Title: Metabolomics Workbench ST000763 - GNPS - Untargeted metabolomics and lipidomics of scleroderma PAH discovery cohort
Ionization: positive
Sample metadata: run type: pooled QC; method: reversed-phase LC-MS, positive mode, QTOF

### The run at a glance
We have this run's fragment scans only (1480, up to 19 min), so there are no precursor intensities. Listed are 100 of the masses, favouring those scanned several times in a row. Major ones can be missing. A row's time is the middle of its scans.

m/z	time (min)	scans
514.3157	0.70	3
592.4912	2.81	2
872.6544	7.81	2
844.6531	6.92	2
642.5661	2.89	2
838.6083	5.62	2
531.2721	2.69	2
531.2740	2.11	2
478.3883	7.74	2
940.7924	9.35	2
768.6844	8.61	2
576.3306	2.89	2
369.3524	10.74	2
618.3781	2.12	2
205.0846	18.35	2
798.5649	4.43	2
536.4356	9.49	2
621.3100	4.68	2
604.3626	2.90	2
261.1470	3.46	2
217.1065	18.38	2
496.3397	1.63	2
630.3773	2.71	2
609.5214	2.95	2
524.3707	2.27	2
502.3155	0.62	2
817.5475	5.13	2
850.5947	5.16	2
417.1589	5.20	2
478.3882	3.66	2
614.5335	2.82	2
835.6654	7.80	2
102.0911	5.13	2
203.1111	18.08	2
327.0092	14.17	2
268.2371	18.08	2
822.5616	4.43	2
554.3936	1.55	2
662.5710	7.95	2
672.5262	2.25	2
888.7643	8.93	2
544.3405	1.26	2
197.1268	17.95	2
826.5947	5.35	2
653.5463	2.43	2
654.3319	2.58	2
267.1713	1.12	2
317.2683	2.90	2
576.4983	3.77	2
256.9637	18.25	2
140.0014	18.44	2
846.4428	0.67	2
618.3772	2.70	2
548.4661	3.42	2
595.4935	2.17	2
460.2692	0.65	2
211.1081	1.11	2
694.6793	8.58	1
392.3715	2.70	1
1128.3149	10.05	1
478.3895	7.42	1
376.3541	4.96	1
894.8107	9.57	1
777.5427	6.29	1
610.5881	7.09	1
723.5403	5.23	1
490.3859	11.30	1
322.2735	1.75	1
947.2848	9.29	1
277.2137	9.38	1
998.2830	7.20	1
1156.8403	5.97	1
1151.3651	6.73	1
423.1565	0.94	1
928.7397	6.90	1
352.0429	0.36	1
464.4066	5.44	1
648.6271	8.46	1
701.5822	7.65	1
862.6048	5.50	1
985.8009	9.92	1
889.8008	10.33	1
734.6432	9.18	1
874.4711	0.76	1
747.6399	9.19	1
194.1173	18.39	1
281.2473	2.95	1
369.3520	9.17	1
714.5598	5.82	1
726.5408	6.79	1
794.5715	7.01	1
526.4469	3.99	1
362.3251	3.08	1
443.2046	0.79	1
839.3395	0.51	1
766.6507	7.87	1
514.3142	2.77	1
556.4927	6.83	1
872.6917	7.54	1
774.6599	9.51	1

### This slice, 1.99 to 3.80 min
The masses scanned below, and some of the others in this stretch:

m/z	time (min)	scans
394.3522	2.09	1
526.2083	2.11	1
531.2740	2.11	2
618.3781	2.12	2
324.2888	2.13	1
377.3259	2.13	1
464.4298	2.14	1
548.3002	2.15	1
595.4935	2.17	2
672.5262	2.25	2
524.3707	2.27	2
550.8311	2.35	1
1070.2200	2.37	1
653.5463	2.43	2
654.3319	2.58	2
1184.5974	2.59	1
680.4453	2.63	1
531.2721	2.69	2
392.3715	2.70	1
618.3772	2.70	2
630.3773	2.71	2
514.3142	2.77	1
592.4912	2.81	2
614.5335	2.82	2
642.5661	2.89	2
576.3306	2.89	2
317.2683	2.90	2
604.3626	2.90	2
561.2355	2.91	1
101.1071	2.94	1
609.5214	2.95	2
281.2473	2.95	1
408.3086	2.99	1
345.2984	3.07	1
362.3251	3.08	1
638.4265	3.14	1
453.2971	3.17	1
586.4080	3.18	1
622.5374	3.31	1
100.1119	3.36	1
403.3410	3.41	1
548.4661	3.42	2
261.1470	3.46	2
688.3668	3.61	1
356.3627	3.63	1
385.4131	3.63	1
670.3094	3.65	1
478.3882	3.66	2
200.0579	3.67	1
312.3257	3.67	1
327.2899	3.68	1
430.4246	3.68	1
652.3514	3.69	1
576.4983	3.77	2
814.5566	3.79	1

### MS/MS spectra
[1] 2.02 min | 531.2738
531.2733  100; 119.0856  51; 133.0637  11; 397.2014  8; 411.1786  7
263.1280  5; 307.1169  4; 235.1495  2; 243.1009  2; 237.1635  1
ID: Tentative composition C33H39O6+. This ion alone may not settle the call.
Annotated peaks: 119.0856: C9H11+; 235.1495: C18H19+; 263.1280: C15H19O4+; 307.1169: C16H19O6+; 397.2014: C24H29O5+; 411.1786: C24H27O6+; 531.2733: precursor

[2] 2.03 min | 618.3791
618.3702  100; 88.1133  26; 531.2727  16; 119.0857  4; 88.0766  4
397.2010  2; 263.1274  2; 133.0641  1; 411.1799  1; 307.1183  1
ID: Low-mass fragments fit 119.0857 C9H11+, 88.0766 C4H10NO+.

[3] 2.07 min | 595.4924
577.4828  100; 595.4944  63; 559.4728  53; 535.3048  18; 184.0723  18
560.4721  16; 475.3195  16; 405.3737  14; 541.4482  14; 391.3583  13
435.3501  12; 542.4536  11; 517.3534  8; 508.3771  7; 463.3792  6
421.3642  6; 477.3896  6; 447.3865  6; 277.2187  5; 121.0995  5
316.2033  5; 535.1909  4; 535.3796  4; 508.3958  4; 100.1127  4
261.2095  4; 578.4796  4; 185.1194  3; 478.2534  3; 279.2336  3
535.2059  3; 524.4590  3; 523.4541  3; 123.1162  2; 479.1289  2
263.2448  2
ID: Ion C36H67O6+, likely [M+H]+ of C36H66O6; structure open.
Annotated peaks: 391.3583: C26H47O2+; 405.3737: C27H49O2+; 435.3501: C27H47O4+; 447.3865: C29H51O3+; 463.3792: C29H51O4+; 541.4482: C32H61O6+ (C4H6 lost); 559.4728: C36H63O4+ (2 H2O lost); 577.4828: C36H65O5+ (H2O lost); 595.4944: precursor

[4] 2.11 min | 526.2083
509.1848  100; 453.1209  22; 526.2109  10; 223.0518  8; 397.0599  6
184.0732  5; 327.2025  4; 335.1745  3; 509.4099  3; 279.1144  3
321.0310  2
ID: Losses from the precursor: NH3 to 509.1848.

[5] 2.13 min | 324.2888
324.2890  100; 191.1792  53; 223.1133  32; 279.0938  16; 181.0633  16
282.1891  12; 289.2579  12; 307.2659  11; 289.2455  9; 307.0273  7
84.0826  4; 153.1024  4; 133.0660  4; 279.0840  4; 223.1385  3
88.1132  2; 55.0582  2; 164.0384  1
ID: Tentative composition C20H38NO2+.

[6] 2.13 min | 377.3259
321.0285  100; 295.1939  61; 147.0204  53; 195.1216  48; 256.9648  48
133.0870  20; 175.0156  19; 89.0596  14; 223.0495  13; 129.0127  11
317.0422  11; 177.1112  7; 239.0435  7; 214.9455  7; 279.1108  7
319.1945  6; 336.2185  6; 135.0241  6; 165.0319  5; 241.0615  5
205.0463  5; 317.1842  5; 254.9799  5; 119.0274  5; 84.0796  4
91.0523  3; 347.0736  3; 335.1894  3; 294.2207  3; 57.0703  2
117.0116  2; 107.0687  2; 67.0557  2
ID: Tentative composition C21H45O5+.

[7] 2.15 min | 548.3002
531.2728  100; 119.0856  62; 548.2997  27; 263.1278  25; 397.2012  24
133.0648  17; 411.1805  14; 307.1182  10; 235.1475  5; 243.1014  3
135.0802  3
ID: Ion C33H42NO6+, likely [M+NH4]+ of C33H38O6; structure open.
Annotated peaks: 119.0856: C9H11+; 133.0648: C9H9O+; 235.1475: C18H19+; 263.1278: C15H19O4+; 307.1182: C16H19O6+; 397.2012: C24H29O5+; 411.1805: C24H27O6+; 531.2728: C33H39O6+ (NH3 lost); 548.2997: precursor

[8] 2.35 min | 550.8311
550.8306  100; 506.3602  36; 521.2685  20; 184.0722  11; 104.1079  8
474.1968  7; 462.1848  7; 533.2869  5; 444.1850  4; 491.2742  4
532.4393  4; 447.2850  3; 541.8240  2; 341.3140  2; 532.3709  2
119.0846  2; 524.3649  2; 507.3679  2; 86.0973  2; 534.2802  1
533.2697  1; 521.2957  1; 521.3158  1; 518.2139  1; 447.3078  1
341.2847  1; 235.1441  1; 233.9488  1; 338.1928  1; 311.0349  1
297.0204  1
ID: Low-mass fragments fit 104.1079 C5H14NO+, 86.0973 C5H12N+. Commonly read as 104.1079 (choline), though other structures fit.

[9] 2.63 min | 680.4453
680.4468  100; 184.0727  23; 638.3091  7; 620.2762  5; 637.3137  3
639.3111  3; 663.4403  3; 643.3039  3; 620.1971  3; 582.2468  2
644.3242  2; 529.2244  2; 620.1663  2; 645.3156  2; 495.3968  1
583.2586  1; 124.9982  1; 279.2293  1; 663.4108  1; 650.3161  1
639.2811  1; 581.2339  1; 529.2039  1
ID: Tentative composition C34H67NO10P+. A better scan would help confirm this.

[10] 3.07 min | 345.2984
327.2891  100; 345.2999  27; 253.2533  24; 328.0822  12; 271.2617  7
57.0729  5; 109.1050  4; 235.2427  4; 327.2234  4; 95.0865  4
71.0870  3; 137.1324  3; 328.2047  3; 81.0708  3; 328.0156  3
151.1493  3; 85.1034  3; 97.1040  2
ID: A weak lead: MG 17:0, C20H40O4, [M+H]+.
Annotated peaks: 253.2533: C17H33O+ (C3H8O3 lost); 327.2891: C20H39O3+ (H2O lost); 345.2999: precursor

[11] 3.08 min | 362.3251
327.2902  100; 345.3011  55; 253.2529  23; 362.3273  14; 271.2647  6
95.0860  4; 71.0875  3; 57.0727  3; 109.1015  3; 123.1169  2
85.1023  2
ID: Elutes with scan 10, and the two masses fit one molecule, C20H40O4, as [M+H]+ there and [M+NH4]+ here. Probably MG 17:0, C20H40O4, as [M+NH4]+.
Annotated peaks: 253.2529: C17H33O+; 271.2647: C17H35O2+ (C3H9NO2 lost); 327.2902: C20H39O3+ (H2O + NH3 lost); 345.3011: C20H41O4+ (NH3 lost); 362.3273: precursor

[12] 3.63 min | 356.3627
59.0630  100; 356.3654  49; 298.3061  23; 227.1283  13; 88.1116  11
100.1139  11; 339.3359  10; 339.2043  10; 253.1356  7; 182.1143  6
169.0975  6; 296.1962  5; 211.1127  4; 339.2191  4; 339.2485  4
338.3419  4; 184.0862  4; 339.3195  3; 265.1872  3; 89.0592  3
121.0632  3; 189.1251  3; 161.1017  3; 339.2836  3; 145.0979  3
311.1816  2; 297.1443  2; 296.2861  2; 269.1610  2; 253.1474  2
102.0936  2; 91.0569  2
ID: Losses from the precursor: NH3 to 339.3359. Low-mass fragments fit 88.1116 C5H14N+.

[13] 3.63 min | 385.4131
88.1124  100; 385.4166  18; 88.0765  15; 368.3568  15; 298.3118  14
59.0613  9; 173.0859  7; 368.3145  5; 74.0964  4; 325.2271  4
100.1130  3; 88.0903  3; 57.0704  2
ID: Formula candidates: C24H53N2O+, score 0.19. Low-mass fragments fit 88.1124 C5H14N+, 88.0765 C4H10NO+, 59.0613 C2H7N2+.

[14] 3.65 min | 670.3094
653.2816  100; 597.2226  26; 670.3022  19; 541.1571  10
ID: Formula candidates: C36H45N3NaO8+, score 0.20. Losses from the precursor: NH3 to 653.2816.

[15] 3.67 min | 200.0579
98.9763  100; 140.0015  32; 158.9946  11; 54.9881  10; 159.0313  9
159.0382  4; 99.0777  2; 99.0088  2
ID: Likely calcium adduct ion: CaC7H14NO3+.

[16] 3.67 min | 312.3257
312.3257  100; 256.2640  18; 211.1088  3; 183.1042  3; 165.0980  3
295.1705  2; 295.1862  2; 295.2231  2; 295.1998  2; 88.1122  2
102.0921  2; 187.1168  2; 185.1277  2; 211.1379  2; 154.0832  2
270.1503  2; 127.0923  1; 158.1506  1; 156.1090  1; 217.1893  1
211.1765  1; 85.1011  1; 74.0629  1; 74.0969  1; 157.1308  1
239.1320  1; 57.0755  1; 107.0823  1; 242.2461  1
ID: Ion C20H42NO+, likely [M+H]+ of C20H41NO; structure open.
Annotated peaks: 74.0969: C4H12N+; 85.1011: C6H13+; 88.1122: C5H14N+; 102.0921: C5H12NO+; 256.2640: C16H34NO+ (C4H8 lost); 312.3257: precursor
Structure candidates for C20H41NO [M+H]+, most likely first: Palmitamide, N-isobutyl-, CCCCCCCCCCCCCCCC(=O)NCC(C)C 0.10; N-butylhexadecanamide, CCCCCCCCCCCCCCCC(=O)NCCCC 0.09; other 0.81

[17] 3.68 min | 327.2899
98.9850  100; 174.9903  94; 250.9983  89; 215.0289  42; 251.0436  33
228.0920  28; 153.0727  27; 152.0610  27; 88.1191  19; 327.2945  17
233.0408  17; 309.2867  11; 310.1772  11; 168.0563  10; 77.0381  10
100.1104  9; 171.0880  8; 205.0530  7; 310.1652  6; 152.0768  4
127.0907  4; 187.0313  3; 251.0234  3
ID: Tentative composition C20H39O3+. This ion alone may not settle the call.

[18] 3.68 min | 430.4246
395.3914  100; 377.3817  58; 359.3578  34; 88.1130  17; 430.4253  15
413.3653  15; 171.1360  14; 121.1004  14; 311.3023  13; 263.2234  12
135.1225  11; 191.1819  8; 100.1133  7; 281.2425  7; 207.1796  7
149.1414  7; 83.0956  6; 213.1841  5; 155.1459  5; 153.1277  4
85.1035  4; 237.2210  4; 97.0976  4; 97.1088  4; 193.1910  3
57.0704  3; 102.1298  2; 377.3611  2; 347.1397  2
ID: The ion is C26H56NO3+. A better scan would help confirm this.

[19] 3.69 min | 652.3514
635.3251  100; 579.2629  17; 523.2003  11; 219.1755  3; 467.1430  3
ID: Tentative composition C34H56NO7P2+.
Annotated peaks: 523.2003: C26H37O7P2+; 579.2629: C30H45O7P2+ (C4H11N lost); 635.3251: C34H53O7P2+ (NH3 lost)

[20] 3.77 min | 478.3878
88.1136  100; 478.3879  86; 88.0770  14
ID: Tentative composition C29H52NO4+. A better scan would help confirm this. Some main peaks are unassigned, so the spectrum may be mixed.

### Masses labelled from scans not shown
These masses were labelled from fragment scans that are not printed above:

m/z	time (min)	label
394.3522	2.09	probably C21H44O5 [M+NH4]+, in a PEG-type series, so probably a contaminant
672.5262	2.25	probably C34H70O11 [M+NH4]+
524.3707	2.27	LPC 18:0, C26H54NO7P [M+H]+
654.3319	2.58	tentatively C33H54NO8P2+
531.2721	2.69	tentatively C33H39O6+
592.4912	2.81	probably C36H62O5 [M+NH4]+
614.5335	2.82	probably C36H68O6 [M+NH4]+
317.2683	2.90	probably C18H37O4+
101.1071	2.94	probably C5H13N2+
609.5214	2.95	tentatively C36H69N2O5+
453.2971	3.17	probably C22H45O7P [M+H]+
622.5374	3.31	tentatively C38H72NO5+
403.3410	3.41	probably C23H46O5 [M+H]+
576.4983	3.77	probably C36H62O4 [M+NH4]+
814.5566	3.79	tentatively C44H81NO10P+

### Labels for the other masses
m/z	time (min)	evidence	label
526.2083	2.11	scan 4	unlabelled
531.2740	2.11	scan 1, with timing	probably [M+H]+ of the molecule that gives 548.3002 (C33H38O6)
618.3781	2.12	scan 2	unlabelled
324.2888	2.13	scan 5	tentatively C20H38NO2+
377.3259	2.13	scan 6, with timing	probably [M+H]+ of the molecule that gives 394.3522 (C21H44O5), in a PEG-type series, so probably a contaminant
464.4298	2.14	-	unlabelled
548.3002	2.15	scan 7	probably C33H38O6 [M+NH4]+
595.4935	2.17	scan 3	probably C36H66O6 [M+H]+
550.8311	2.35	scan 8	unlabelled
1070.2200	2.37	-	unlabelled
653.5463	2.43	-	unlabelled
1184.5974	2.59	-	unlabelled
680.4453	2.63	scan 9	tentatively C34H67NO10P+
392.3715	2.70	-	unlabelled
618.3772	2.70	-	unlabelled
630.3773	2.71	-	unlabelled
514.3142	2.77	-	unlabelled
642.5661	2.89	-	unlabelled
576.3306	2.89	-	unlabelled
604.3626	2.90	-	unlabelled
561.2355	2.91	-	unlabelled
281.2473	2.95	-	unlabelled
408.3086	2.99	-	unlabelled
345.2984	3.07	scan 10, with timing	probably [M+H]+ of the molecule that gives 362.3251 (likely MG 17:0)
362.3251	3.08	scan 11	likely MG 17:0, C20H40O4 [M+NH4]+
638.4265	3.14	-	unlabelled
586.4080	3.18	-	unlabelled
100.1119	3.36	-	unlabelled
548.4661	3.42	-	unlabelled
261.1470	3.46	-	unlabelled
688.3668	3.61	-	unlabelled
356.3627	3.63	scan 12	unlabelled
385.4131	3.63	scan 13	unlabelled
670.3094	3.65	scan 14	unlabelled
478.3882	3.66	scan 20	tentatively C29H52NO4+ (the spectrum may be mixed)
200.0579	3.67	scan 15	probably a calcium adduct ion
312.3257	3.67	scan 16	probably C20H41NO [M+H]+
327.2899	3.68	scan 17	tentatively C20H39O3+
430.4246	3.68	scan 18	probably C26H56NO3+
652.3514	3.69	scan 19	tentatively C34H56NO7P2+

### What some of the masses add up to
- At 2.09 min, 2 masses probably come from one molecule, C21H44O5, in a PEG-type series, so probably a contaminant: 394.3522 [M+NH4]+ and 377.3259 [M+H]+.
- At 2.15 min, 2 masses probably come from one molecule, C33H38O6: 548.3002 [M+NH4]+ and 531.2740 [M+H]+.
- At 3.08 min, 2 masses probably come from one molecule, likely MG 17:0 (C20H40O4): 362.3251 [M+NH4]+ and 345.2984 [M+H]+.